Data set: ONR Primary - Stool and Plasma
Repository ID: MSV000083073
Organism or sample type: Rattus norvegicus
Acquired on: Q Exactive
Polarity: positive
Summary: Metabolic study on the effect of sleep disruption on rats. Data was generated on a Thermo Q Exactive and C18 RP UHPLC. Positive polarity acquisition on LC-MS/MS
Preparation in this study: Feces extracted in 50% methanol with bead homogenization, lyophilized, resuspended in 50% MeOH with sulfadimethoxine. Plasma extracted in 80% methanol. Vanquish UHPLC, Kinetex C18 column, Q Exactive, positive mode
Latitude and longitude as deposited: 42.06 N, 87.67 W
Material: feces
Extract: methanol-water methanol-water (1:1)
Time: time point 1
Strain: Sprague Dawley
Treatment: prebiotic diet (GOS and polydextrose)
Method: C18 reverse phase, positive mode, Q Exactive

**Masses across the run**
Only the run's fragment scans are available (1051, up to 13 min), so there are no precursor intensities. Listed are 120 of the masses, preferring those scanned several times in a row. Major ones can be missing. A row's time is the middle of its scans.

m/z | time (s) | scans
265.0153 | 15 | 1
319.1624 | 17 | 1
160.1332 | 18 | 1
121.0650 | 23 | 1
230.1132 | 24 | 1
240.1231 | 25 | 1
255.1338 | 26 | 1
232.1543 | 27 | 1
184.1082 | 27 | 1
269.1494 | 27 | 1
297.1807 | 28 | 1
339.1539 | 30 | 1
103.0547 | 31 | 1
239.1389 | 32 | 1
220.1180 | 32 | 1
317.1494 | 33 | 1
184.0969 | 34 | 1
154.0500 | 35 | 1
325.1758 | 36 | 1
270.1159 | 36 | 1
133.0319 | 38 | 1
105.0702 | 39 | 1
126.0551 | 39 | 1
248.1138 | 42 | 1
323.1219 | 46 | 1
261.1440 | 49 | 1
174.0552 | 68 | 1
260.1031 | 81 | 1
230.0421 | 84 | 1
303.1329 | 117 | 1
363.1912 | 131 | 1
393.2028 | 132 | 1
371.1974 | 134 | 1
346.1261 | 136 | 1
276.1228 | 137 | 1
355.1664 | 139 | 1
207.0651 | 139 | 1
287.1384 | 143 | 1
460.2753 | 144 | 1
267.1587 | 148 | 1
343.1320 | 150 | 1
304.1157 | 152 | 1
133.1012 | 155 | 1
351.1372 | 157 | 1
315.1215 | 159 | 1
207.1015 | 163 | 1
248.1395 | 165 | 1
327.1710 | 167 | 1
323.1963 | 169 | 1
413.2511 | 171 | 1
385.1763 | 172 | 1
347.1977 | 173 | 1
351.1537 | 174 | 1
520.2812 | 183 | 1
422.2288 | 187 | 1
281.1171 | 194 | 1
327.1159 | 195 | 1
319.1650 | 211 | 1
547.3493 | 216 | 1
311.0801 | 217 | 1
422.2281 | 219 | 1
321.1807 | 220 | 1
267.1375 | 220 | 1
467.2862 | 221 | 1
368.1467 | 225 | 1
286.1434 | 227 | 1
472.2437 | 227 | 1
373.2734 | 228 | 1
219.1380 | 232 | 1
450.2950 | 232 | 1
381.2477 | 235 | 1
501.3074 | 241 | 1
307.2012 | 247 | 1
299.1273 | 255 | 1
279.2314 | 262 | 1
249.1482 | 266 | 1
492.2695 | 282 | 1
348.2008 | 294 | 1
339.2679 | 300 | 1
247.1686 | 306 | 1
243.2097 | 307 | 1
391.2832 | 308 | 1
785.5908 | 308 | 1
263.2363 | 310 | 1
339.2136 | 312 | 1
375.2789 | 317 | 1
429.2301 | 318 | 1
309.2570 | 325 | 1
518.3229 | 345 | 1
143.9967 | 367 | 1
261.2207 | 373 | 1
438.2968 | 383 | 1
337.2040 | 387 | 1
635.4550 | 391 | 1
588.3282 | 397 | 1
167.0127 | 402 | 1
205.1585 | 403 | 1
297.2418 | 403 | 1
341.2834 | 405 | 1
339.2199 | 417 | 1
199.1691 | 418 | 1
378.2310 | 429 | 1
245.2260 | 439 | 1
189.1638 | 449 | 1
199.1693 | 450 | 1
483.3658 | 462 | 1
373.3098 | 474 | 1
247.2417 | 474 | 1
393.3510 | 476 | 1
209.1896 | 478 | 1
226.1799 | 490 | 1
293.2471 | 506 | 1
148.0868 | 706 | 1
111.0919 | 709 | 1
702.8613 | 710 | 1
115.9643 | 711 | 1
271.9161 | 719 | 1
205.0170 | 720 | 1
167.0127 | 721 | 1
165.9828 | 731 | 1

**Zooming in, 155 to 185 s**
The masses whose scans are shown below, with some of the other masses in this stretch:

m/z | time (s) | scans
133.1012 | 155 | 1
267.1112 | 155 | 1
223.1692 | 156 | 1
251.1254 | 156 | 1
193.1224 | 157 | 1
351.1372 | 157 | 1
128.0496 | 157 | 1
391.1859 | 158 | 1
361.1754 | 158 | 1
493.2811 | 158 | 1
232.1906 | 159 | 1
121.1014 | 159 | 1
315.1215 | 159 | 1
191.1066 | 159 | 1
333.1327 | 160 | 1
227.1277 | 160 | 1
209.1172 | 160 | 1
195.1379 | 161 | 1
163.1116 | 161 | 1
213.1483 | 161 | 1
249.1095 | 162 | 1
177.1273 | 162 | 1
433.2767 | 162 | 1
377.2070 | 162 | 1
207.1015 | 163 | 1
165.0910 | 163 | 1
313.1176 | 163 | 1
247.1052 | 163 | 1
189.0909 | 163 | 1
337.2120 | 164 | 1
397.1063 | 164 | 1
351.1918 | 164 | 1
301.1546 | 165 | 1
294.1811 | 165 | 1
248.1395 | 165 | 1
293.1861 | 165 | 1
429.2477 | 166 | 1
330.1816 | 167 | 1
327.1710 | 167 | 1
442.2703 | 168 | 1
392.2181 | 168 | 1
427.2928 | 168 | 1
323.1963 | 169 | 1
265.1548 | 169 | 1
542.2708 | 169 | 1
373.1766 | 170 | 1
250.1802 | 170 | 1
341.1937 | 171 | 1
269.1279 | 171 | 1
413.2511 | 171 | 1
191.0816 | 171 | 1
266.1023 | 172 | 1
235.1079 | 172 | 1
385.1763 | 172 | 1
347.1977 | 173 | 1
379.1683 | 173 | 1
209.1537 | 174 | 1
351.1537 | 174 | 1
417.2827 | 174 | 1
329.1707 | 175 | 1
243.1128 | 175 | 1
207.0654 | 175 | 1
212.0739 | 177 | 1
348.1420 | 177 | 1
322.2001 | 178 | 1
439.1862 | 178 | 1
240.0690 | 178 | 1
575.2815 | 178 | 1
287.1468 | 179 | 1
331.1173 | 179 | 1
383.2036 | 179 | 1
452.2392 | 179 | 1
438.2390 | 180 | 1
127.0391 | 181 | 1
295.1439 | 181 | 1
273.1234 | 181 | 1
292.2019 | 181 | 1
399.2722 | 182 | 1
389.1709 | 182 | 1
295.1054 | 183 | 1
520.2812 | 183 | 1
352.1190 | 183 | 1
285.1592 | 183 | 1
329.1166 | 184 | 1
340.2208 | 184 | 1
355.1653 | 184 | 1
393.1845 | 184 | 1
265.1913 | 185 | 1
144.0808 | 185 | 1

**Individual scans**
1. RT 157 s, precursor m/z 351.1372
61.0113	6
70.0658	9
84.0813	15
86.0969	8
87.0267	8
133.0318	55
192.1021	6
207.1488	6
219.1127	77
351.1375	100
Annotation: Candidate ion formulas, none certain: C17H23N2O4S+ 0.67. The first would be C17H22N2O4S as [M+H]+. If C17H23N2O4S+: fragment formulas: 219.1127 C12H15N2O2+, 207.1488 C12H19N2O+, 192.1021 C11H14NO2+, 133.0318 C5H9O2S+, 87.0267 C4H7S+, 86.0969 C5H12N+, 84.0813 C5H10N+, 70.0658 C4H8N+, 61.0113 C2H5S+. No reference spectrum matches.

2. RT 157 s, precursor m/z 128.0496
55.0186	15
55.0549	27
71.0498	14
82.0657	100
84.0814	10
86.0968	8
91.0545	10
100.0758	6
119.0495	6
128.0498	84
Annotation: Ion formula probably C9H6N+. Another ion of the same compound would help confirm this.

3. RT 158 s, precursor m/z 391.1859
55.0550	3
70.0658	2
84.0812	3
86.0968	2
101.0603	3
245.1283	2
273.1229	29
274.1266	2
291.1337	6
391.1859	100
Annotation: Small ions: 101.0603 C5H9O2+, 86.0968 C5H12N+, 84.0812 C5H10N+, 70.0658 C4H8N+, 55.0550 C4H7+. Candidate ion formulas, none certain: C20H27N2O6+ 0.45. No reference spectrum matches.

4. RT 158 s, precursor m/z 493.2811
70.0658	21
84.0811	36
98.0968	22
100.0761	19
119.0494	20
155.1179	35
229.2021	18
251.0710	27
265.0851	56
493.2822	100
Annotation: [M+H]+ of C28H36N4O4; a weak lead is O=C1C2c3cc(ccc3OC2c2ccc(O)cc2)C2CC(O)=NCCCN1CCCCNCCCN2 or something close to it. Estimated probability 0.51.
Fragment ions:
  m/z 70.0658 C4H8N+
  m/z 84.0811 C5H10N+
  m/z 98.0968 C6H12N+
  m/z 100.0761 C5H10NO+
  m/z 119.0494 C8H7O+
  m/z 155.1179 C8H15N2O+
  m/z 229.2021 C11H25N4O+
  m/z 251.0710 C16H11O3+
  m/z 493.2822 C28H37N4O4+ precursor
Chance of each structure for C28H36N4O4 [M+H]+:
  O=C1C2c3cc(ccc3OC2c2ccc(O)cc2)C2CC(O)=NCCCN1CCCCNCCCN2: 37%
  O=C1CC2NCCCNCCCCN(CCCN1)C(=O)C=Cc1ccc(O)c(c1)Oc1ccc2cc1: 6%
  O=C1CC2NCCCCNCCCN(CCCN1)C(=O)C1c3cc2ccc3OC1c1ccc(O)cc1: 4%
  O=C1CC2NCCCNCCCCN(CCCN1)C(=O)C1c3c(cccc32)OC1c1ccc(O)cc1: 4%
  not listed: 49%

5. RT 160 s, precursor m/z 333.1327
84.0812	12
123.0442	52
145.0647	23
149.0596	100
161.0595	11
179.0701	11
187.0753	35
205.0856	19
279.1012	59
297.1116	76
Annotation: Losses from the precursor: 2 H2O to 297.1116, 3 H2O to 279.1012, C6H10O4 to 187.0753. Small ions: 123.0442 C7H7O2+, 84.0812 C5H10N+. No confident formula. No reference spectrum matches.

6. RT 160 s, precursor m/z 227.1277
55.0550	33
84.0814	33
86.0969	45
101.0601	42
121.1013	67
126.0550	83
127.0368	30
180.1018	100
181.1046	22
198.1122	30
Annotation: Small ions: 121.1013 C9H13+, 101.0601 C5H9O2+, 86.0969 C5H12N+, 84.0814 C5H10N+, 55.0550 C4H7+. Often a marker: 86.0969 (leucine or isoleucine immonium), 84.0814 (lysine or pipecolate immonium); isomers are possible. No confident formula. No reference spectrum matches.

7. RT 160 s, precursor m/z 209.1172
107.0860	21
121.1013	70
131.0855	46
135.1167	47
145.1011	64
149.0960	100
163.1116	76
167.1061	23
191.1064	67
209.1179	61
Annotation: Losses from the precursor: H2O to 191.1064, CH2O2 to 163.1116, C2H4O2 to 149.0960, CH2O2 + H2O to 145.1011. Small ions: 145.1011 C11H13+, 135.1167 C10H15+, 131.0855 C10H11+, 121.1013 C9H13+, 107.0860 C8H11+. No confident formula. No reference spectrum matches.

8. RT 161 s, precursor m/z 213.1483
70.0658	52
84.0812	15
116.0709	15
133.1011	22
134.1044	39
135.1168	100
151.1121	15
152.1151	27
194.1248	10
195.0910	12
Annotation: Small ions: 151.1121 C10H15O+, 135.1168 C10H15+. No confident formula. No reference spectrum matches.

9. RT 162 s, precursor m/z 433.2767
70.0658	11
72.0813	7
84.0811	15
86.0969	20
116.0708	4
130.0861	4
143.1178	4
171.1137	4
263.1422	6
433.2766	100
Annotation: Small ions: 116.0708 C5H10NO2+, 86.0969 C5H12N+, 84.0811 C5H10N+, 72.0813 C4H10N+, 70.0658 C4H8N+. Often a marker: 86.0969 (leucine or isoleucine immonium), 84.0811 (lysine or pipecolate immonium), 70.0658 (proline immonium); isomers are possible. No confident formula. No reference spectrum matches.

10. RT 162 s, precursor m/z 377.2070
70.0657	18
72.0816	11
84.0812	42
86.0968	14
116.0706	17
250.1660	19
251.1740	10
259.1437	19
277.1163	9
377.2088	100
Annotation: Ion formula probably C20H29N2O5+. Another ion of the same compound would help confirm this. Estimated probability 0.66.
Fragment ions:
  m/z 70.0657 C4H8N+
  m/z 72.0816 C4H10N+
  m/z 84.0812 C5H10N+
  m/z 86.0968 C5H12N+
  m/z 116.0706 C5H10NO2+
  m/z 250.1660 C11H24NO5+ (loss of C9H5N)
  m/z 259.1437 C15H19N2O2+ (loss of C5H10O3)
  m/z 377.2088 C20H29N2O5+ precursor

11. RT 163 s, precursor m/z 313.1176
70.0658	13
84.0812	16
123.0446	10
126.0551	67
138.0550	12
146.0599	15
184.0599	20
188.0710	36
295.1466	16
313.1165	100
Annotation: Candidate ion formulas, none certain: C17H17N2O4+ 0.63. The first would be C17H16N2O4 as [M+H]+. If C17H17N2O4+: fragments: 188.0710 C11H10NO2+, 184.0599 C8H10NO4+, 146.0599 C9H8NO+, 138.0550 C7H8NO2+, 126.0551 C6H8NO2+, 123.0446 C7H7O2+, 84.0812 C5H10N+, 70.0658 C4H8N+. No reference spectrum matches.

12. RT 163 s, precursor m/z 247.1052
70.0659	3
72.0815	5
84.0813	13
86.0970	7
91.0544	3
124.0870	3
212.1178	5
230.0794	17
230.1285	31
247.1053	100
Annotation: C11H16N2NaO3+; most likely C11H16N2O3 as [M+Na]+. No structure assigned. Another ion of the same compound would help confirm this. Estimated probability 0.79.
Fragment ions:
  m/z 70.0659 C4H8N+ (loss of C7H8NNaO3)
  m/z 72.0815 C4H10N+ (loss of C7H6NNaO3)
  m/z 84.0813 C5H10N+ (loss of C6H6NNaO3)
  m/z 86.0970 C5H12N+ (loss of C6H4NNaO3)
  m/z 91.0544 C7H7+ (loss of C4H9N2NaO3)
  m/z 230.0794 C11H13NNaO3+ (loss of NH3)
  m/z 247.1053 C11H16N2NaO3+ precursor

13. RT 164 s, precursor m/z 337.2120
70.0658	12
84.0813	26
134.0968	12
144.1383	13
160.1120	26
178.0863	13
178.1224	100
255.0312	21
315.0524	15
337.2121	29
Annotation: C18H29N2O4+; most likely C18H28N2O4 as [M+H]+. No structure assigned. Estimated probability 0.76.
Fragment ions:
  m/z 70.0658 C4H8N+
  m/z 84.0813 C5H10N+
  m/z 134.0968 C9H12N+
  m/z 144.1383 C8H18NO+ (loss of C10H11NO3)
  m/z 160.1120 C11H14N+ (loss of C7H15NO4)
  m/z 178.0863 C10H12NO2+ (loss of C8H17NO2)
  m/z 178.1224 C11H16NO+ (loss of C7H13NO3)
  m/z 337.2121 C18H29N2O4+ precursor

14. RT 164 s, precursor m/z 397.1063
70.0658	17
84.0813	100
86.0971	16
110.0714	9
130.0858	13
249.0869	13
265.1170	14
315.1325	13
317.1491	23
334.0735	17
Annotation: Candidate ion formulas, none certain: C17H21N2O7S+ 0.66. The first would be C17H20N2O7S as [M+H]+. If C17H21N2O7S+: assigned product ions: 334.0735 C16H16NO5S+, 317.1491 C17H21N2O4+, 249.0869 C12H13N2O4+, 130.0858 C6H12NO2+, 86.0971 C5H12N+, 84.0813 C5H10N+, 70.0658 C4H8N+. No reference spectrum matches.

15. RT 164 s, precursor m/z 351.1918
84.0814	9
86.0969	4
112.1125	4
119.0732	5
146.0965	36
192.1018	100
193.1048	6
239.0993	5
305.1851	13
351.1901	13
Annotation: C18H27N2O5+; most likely C18H26N2O5 as [M+H]+. No structure assigned. Estimated probability 0.85.
Fragment ions:
  m/z 84.0814 C5H10N+
  m/z 86.0969 C5H12N+
  m/z 146.0965 C10H12N+
  m/z 192.1018 C11H14NO2+ (loss of C7H13NO3)
  m/z 305.1851 C17H25N2O3+ (loss of CH2O2)
  m/z 351.1901 C18H27N2O5+ precursor
Chance of each structure for C18H26N2O5 [M+H]+:
  CC(C)CC(NC(=O)C(C)NC(Cc1ccccc1)C(=O)O)C(=O)O (in silico): 9%
  CCC(C)C(NC(=O)C(C)NC(Cc1ccccc1)C(=O)O)C(=O)O (in silico): 3%
  not listed: 88%

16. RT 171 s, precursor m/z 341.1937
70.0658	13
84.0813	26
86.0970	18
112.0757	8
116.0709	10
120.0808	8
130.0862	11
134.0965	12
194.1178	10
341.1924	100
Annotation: Small ions: 134.0965 C9H12N+, 130.0862 C6H12NO2+, 120.0808 C8H10N+, 116.0709 C5H10NO2+, 112.0757 C6H10NO+, 86.0970 C5H12N+, 84.0813 C5H10N+, 70.0658 C4H8N+. Often a marker: 120.0808 (phenylalanine immonium), 86.0970 (leucine or isoleucine immonium), 84.0813 (lysine or pipecolate immonium); isomers are possible. No confident formula. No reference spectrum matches.

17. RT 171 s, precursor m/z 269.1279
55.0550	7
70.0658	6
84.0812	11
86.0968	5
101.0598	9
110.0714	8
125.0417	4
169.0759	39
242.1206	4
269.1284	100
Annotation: Candidate ion formulas, none certain: C16H17N2O2+ 0.93. The first would be C16H16N2O2 as [M+H]+. If C16H17N2O2+: assigned product ions: 169.0759 C11H9N2+, 101.0598 C5H9O2+, 84.0812 C5H10N+, 70.0658 C4H8N+, 55.0550 C4H7+. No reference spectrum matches.

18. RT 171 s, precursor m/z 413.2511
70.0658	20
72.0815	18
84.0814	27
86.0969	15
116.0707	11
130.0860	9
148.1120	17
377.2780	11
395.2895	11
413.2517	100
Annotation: Small ions: 148.1120 C10H14N+, 116.0707 C5H10NO2+, 86.0969 C5H12N+, 84.0814 C5H10N+, 72.0815 C4H10N+, 70.0658 C4H8N+. Often a marker: 86.0969 (leucine or isoleucine immonium), 84.0814 (lysine or pipecolate immonium), 70.0658 (proline immonium); isomers are possible. No confident formula. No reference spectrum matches.

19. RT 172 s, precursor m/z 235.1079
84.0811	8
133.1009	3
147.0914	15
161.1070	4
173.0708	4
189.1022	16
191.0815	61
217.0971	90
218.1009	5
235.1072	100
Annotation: [M+H]+ of C12H14N2O3; best candidate, uncertain: 4-(2-hydroxyethyl)-6,7-dimethyl-1H-quinoxaline-2,3-dione, Cc1cc2[nH]c(=O)c(=O)n(CCO)c2cc1C. Estimated probability 0.56.
Fragment ions:
  m/z 84.0811 C5H10N+ (loss of C7H5NO3)
  m/z 147.0914 C9H11N2+ (loss of C3H4O3)
  m/z 161.1070 C10H13N2+ (loss of C2H2O3)
  m/z 173.0708 C10H9N2O+ (loss of C2H6O2)
  m/z 189.1022 C11H13N2O+ (loss of CH2O2)
  m/z 191.0815 C10H11N2O2+ (loss of C2H4O)
  m/z 217.0971 C12H13N2O2+ (loss of H2O)
  m/z 235.1072 C12H15N2O3+ precursor
Chance of each structure for C12H14N2O3 [M+H]+:
  4-(2-hydroxyethyl)-6,7-dimethyl-1H-quinoxaline-2,3-dione, Cc1cc2[nH]c(=O)c(=O)n(CCO)c2cc1C: 56%
  not listed: 44%

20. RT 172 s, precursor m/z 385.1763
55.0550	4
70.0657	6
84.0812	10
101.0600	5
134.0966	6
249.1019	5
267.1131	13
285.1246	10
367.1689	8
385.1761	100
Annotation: Small ions: 134.0966 C9H12N+, 101.0600 C5H9O2+, 84.0812 C5H10N+, 70.0657 C4H8N+, 55.0550 C4H7+. Often a marker: 84.0812 (lysine or pipecolate immonium), 70.0657 (proline immonium); isomers are possible. Candidate ion formulas, none certain: C21H25N2O5+ 0.34. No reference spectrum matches.

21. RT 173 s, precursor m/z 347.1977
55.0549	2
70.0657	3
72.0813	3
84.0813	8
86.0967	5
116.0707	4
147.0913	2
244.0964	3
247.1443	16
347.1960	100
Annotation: Small ions: 147.0913 C9H11N2+, 116.0707 C5H10NO2+, 86.0967 C5H12N+, 84.0813 C5H10N+, 72.0813 C4H10N+, 70.0657 C4H8N+, 55.0549 C4H7+. Often a marker: 86.0967 (leucine or isoleucine immonium), 84.0813 (lysine or pipecolate immonium), 70.0657 (proline immonium); isomers are possible. No confident formula. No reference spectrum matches.

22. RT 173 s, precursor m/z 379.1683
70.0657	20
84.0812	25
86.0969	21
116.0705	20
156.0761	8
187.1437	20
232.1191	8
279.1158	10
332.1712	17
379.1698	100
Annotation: Small ions: 116.0705 C5H10NO2+, 86.0969 C5H12N+, 84.0812 C5H10N+, 70.0657 C4H8N+. Often a marker: 86.0969 (leucine or isoleucine immonium), 84.0812 (lysine or pipecolate immonium), 70.0657 (proline immonium); isomers are possible. No confident formula. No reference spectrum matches.

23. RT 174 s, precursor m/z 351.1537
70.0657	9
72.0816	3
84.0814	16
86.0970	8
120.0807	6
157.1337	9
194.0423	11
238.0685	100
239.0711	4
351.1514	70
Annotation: C15H24N2NaO6+; most likely C15H24N2O6 as [M+Na]+. No structure assigned. Another ion of the same compound would help confirm this. Estimated probability 0.75.
Fragment ions:
  m/z 70.0657 C4H8N+
  m/z 84.0814 C5H10N+
  m/z 86.0970 C5H12N+
  m/z 120.0807 C8H10N+
  m/z 157.1337 C8H17N2O+ (loss of C7H7NaO5)
  m/z 194.0423 C7H9NNaO4+ (loss of C8H15NO2)
  m/z 238.0685 C9H13NNaO5+ (loss of C6H11NO)
  m/z 351.1514 C15H24N2NaO6+ precursor

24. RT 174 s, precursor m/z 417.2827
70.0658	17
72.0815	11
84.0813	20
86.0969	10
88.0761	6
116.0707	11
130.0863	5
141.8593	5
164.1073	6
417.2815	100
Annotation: Small ions: 164.1073 C10H14NO+, 130.0863 C6H12NO2+, 116.0707 C5H10NO2+, 88.0761 C4H10NO+, 86.0969 C5H12N+, 84.0813 C5H10N+, 72.0815 C4H10N+, 70.0658 C4H8N+. Often a marker: 86.0969 (leucine or isoleucine immonium), 84.0813 (lysine or pipecolate immonium), 70.0658 (proline immonium); isomers are possible. No confident formula. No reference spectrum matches.

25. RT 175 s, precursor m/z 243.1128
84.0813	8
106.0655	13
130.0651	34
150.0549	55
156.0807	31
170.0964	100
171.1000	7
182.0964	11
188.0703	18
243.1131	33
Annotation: Ion formula probably C14H15N2O2+. Estimated probability 0.53.
Fragment ions:
  m/z 84.0813 C5H10N+ (loss of C9H5NO2)
  m/z 106.0655 C7H8N+ (loss of C7H7NO2)
  m/z 130.0651 C9H8N+ (loss of C5H7NO2)
  m/z 150.0549 C8H8NO2+ (loss of C6H7N)
  m/z 156.0807 C11H10N+ (loss of C3H5NO2)
  m/z 170.0964 C12H12N+ (loss of C2H3NO2)
  m/z 182.0964 C13H12N+ (loss of CH3NO2)
  m/z 188.0703 C11H10NO2+ (loss of C3H5N)
  m/z 243.1131 C14H15N2O2+ precursor
Chance of each structure for C14H14N2O2 [M+H]+:
  C=CC1NC(C(=O)O)Cc2c1[nH]c1ccccc21 (in silico): 13%
  not listed: 87%

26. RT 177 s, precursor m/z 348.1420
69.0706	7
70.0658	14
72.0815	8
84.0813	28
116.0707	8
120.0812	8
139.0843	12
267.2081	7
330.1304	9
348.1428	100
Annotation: Small ions: 120.0812 C8H10N+, 116.0707 C5H10NO2+, 84.0813 C5H10N+, 72.0815 C4H10N+, 70.0658 C4H8N+, 69.0706 C5H9+. Often a marker: 120.0812 (phenylalanine immonium), 84.0813 (lysine or pipecolate immonium), 70.0658 (proline immonium); isomers are possible. No confident formula. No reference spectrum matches.

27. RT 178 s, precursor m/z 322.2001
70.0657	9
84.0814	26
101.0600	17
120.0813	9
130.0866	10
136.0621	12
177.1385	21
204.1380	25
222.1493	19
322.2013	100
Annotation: Ion formula probably C18H28NO4+. A better scan would help confirm this. Estimated probability 0.87.
Fragment ions:
  m/z 70.0657 C4H8N+
  m/z 84.0814 C5H10N+
  m/z 101.0600 C5H9O2+
  m/z 120.0813 C8H10N+
  m/z 130.0866 C6H12NO2+ (loss of C12H16O2)
  m/z 204.1380 C13H18NO+ (loss of C5H10O3)
  m/z 222.1493 C13H20NO2+ (loss of C5H8O2)
  m/z 322.2013 C18H28NO4+ precursor

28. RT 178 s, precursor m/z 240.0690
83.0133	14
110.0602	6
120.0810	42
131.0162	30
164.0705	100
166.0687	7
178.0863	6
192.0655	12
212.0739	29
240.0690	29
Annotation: Ion formula probably C11H14NO3S+. Estimated probability 0.58.
Fragment ions:
  m/z 83.0133 C4H3O2+ (loss of C7H11NOS)
  m/z 110.0602 C6H8NO+ (loss of C5H6O2S)
  m/z 120.0810 C8H10N+ (loss of C3H4O3S)
  m/z 131.0162 C5H7O2S+ (loss of C6H7NO)
  m/z 164.0705 C9H10NO2+ (loss of C2H4OS)
  m/z 166.0687 C9H12NS+ (loss of C2H2O3)
  m/z 178.0863 C10H12NO2+ (loss of CH2OS)
  m/z 192.0655 C10H10NO3+ (loss of CH4S)
  m/z 212.0739 C10H14NO2S+ (loss of CO)
  m/z 240.0690 C11H14NO3S+ precursor
Chance of each structure for C11H13NO3S [M+H]+:
  CSCCC1C(=O)OCc2ccc(C=O)n21: 10%
  not listed: 90%

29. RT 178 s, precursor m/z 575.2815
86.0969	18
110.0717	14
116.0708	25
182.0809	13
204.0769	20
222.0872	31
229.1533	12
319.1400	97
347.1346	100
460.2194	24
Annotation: Small ions: 116.0708 C5H10NO2+, 86.0969 C5H12N+. Often a marker: 86.0969 (leucine or isoleucine immonium); isomers are possible. No confident formula. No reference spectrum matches.

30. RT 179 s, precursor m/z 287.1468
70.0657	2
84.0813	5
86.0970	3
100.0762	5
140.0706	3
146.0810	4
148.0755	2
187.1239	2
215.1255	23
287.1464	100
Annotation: Small ions: 140.0706 C7H10NO2+, 100.0762 C5H10NO+, 86.0970 C5H12N+, 84.0813 C5H10N+, 70.0657 C4H8N+. Often a marker: 84.0813 (lysine or pipecolate immonium); isomers are possible. No confident formula. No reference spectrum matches.

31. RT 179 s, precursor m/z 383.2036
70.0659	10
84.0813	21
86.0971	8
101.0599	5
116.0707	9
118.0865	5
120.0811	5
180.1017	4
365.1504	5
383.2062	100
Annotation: Small ions: 120.0811 C8H10N+, 118.0865 C5H12NO2+, 116.0707 C5H10NO2+, 101.0599 C5H9O2+, 86.0971 C5H12N+, 84.0813 C5H10N+, 70.0659 C4H8N+. Often a marker: 120.0811 (phenylalanine immonium), 86.0971 (leucine or isoleucine immonium), 84.0813 (lysine or pipecolate immonium); isomers are possible. No confident formula. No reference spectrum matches.

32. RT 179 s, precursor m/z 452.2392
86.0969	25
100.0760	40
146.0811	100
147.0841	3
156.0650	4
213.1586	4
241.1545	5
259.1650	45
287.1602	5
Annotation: C22H34N3O7+; most likely C22H33N3O7 as [M+H]+. No structure assigned. Estimated probability 0.90.
Fragment ions:
  m/z 86.0969 C5H12N+
  m/z 100.0760 C5H10NO+
  m/z 146.0811 C6H12NO3+
  m/z 241.1545 C12H21N2O3+
  m/z 259.1650 C12H23N2O4+ (loss of C10H11NO3)
  m/z 287.1602 C13H23N2O5+ (loss of C9H11NO2)

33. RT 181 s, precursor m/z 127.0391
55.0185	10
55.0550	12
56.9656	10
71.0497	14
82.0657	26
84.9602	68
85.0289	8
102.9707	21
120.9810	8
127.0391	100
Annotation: Ion formula C6H7O3+; adduct and structure open. A better scan would help confirm this.

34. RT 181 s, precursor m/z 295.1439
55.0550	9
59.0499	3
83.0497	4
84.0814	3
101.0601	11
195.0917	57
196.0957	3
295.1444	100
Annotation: [M+H]+ of C18H18N2O2; best candidate, uncertain: 5-(2-phenylbenzimidazol-1-yl)pentanoic acid, O=C(O)CCCCn1c(-c2ccccc2)nc2ccccc21. Estimated probability 0.62.
Fragment ions:
  m/z 55.0550 C4H7+
  m/z 59.0499 C3H7O+
  m/z 83.0497 C5H7O+
  m/z 84.0814 C5H10N+
  m/z 101.0601 C5H9O2+ (loss of C13H10N2)
  m/z 195.0917 C13H11N2+ (loss of C5H8O2)
  m/z 295.1444 C18H19N2O2+ precursor
Chance of each structure for C18H18N2O2 [M+H]+:
  5-(2-phenylbenzimidazol-1-yl)pentanoic acid, O=C(O)CCCCn1c(-c2ccccc2)nc2ccccc21: 62%
  5-(acridin-9-ylamino)pentanoic acid, O=C(O)CCCCNc1c2ccccc2nc2ccccc12: 3%
  not listed: 35%

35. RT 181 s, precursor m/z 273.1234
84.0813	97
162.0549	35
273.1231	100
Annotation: Ion formula probably C15H17N2O3+. Estimated probability 0.64.
Fragment ions:
  m/z 84.0813 C5H10N+ (loss of C10H7NO3)
  m/z 162.0549 C9H8NO2+ (loss of C6H9NO)
  m/z 273.1231 C15H17N2O3+ precursor

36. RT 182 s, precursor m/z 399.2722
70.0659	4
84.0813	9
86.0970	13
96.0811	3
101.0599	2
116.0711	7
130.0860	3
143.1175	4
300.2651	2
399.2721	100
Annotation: Small ions: 116.0711 C5H10NO2+, 101.0599 C5H9O2+, 96.0811 C6H10N+, 86.0970 C5H12N+, 84.0813 C5H10N+, 70.0659 C4H8N+. Often a marker: 86.0970 (leucine or isoleucine immonium), 84.0813 (lysine or pipecolate immonium), 70.0659 (proline immonium); isomers are possible. No confident formula. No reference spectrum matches.

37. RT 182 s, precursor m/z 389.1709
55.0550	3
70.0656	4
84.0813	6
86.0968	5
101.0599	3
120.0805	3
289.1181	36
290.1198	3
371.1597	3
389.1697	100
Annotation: C20H25N2O6+; most likely C20H24N2O6 as [M+H]+. No structure assigned. A better scan would help confirm this. Estimated probability 0.75.
Fragment ions:
  m/z 55.0550 C4H7+
  m/z 70.0656 C4H8N+
  m/z 84.0813 C5H10N+
  m/z 86.0968 C5H12N+
  m/z 101.0599 C5H9O2+
  m/z 120.0805 C8H10N+
  m/z 289.1181 C15H17N2O4+ (loss of C5H8O2)
  m/z 371.1597 C20H23N2O5+ (loss of H2O)
  m/z 389.1697 C20H25N2O6+ precursor

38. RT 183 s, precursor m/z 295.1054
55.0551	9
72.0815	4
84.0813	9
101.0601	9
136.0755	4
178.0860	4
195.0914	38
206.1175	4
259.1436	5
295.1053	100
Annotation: C15H16N2NaO3+; most likely C15H16N2O3 as [M+Na]+. No structure assigned. Another ion of the same compound would help confirm this. Estimated probability 0.75.
Fragment ions:
  m/z 55.0551 C4H7+
  m/z 72.0815 C4H10N+
  m/z 84.0813 C5H10N+
  m/z 101.0601 C5H9O2+ (loss of C10H7N2NaO)
  m/z 136.0755 C8H10NO+ (loss of C7H6NNaO2)
  m/z 178.0860 C10H12NO2+ (loss of C5H4NNaO)
  m/z 195.0914 C13H11N2+ (loss of C2H5NaO3)
  m/z 295.1053 C15H16N2NaO3+ precursor

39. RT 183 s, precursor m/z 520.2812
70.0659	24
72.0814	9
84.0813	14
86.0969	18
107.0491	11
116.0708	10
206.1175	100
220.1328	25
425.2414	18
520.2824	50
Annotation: C22H42N5O7S+; most likely C22H41N5O7S as [M+H]+. No structure assigned. A better scan would help confirm this. Estimated probability 0.85.
Fragment ions:
  m/z 70.0659 C4H8N+
  m/z 72.0814 C4H10N+
  m/z 84.0813 C5H10N+
  m/z 86.0969 C5H12N+
  m/z 107.0491 C7H7O+
  m/z 116.0708 C5H10NO2+
  m/z 206.1175 C12H16NO2+
  m/z 220.1328 C13H18NO2+
  m/z 520.2824 C22H42N5O7S+ precursor

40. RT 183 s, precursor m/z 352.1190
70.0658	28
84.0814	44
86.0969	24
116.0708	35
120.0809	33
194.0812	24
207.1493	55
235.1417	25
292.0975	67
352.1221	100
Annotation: Small ions: 120.0809 C8H10N+, 116.0708 C5H10NO2+, 86.0969 C5H12N+, 84.0814 C5H10N+, 70.0658 C4H8N+. Often a marker: 120.0809 (phenylalanine immonium), 86.0969 (leucine or isoleucine immonium), 84.0814 (lysine or pipecolate immonium); isomers are possible. No confident formula. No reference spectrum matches.

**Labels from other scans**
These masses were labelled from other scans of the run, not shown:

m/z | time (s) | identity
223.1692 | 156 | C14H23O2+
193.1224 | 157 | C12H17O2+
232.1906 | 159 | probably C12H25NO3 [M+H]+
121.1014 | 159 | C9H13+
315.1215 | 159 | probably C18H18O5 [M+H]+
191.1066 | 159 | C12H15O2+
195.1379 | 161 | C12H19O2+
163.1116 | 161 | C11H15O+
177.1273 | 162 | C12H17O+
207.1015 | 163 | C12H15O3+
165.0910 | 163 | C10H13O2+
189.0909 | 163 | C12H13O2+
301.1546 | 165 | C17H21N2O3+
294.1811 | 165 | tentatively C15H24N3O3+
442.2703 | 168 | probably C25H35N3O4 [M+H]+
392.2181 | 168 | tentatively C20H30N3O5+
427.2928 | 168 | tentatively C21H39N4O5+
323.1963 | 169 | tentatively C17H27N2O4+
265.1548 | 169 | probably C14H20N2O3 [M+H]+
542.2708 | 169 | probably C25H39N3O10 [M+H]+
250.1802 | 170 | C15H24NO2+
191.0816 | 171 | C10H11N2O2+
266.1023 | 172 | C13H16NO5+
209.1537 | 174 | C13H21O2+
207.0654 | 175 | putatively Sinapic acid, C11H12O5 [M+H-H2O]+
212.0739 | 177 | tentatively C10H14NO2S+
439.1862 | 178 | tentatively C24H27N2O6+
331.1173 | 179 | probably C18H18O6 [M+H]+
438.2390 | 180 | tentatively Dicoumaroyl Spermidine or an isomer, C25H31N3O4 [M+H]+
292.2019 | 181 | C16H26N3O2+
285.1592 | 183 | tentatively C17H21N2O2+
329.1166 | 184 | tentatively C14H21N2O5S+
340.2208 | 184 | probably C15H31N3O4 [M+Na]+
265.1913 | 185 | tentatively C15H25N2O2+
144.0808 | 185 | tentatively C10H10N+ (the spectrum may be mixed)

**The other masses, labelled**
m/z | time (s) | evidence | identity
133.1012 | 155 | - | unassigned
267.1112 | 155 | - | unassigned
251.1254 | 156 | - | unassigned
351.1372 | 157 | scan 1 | unassigned
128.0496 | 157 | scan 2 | tentatively C9H6N+
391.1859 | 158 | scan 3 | unassigned
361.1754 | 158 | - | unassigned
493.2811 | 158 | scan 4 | tentatively O=C1C2c3cc(ccc3OC2c2ccc(O)cc2)C2CC(O)=NCCCN1CCCCNCCCN2 or an isomer, C28H36N4O4 [M+H]+
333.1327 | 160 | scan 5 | unassigned
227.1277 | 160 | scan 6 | unassigned
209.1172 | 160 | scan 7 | unassigned
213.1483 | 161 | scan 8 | unassigned
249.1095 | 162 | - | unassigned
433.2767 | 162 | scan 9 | unassigned
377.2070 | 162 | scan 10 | tentatively C20H29N2O5+
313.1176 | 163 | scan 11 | unassigned
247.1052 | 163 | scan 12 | probably C11H16N2O3 [M+Na]+
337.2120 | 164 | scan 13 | probably C18H28N2O4 [M+H]+
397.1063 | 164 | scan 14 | unassigned
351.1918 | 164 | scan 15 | probably C18H26N2O5 [M+H]+
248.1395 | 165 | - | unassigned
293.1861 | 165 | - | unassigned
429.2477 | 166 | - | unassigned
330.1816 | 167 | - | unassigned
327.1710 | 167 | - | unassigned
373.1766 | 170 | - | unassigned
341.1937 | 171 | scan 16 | unassigned
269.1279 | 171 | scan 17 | unassigned
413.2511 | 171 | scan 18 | unassigned
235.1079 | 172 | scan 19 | tentatively 4-(2-hydroxyethyl)-6,7-dimethyl-1H-quinoxaline-2,3-dione, C12H14N2O3 [M+H]+
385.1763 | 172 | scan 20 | unassigned
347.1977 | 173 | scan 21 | unassigned
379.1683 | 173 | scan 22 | unassigned
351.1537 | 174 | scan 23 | probably C15H24N2O6 [M+Na]+
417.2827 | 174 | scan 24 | unassigned
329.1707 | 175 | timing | probably [M+H]+ of the molecule that gives 351.1537 (C15H24N2O6)
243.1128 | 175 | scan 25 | tentatively C14H15N2O2+
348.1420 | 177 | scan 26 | unassigned
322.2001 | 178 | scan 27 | tentatively C18H28NO4+
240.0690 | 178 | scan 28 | tentatively C11H14NO3S+
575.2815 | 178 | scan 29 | unassigned
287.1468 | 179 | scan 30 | unassigned
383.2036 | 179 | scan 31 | unassigned
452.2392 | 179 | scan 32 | probably C22H33N3O7 [M+H]+
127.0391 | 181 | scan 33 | probably C6H7O3+
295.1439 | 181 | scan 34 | tentatively 5-(2-phenylbenzimidazol-1-yl)pentanoic acid, C18H18N2O2 [M+H]+
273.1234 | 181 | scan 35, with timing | probably [M+H]+ of the molecule that gives 295.1054 (C15H16N2O3)
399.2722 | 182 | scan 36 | unassigned
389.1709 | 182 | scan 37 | probably C20H24N2O6 [M+H]+
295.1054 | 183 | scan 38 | probably C15H16N2O3 [M+Na]+
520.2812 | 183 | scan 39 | probably C22H41N5O7S [M+H]+
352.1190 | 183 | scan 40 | unassigned
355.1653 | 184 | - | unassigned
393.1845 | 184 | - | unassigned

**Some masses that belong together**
- At 174 s, 2 masses probably come from one molecule, C15H24N2O6: 351.1537 [M+Na]+ and 329.1707 [M+H]+.
- At 183 s, 2 masses probably come from one molecule, C15H16N2O3: 295.1054 [M+Na]+ and 273.1234 [M+H]+.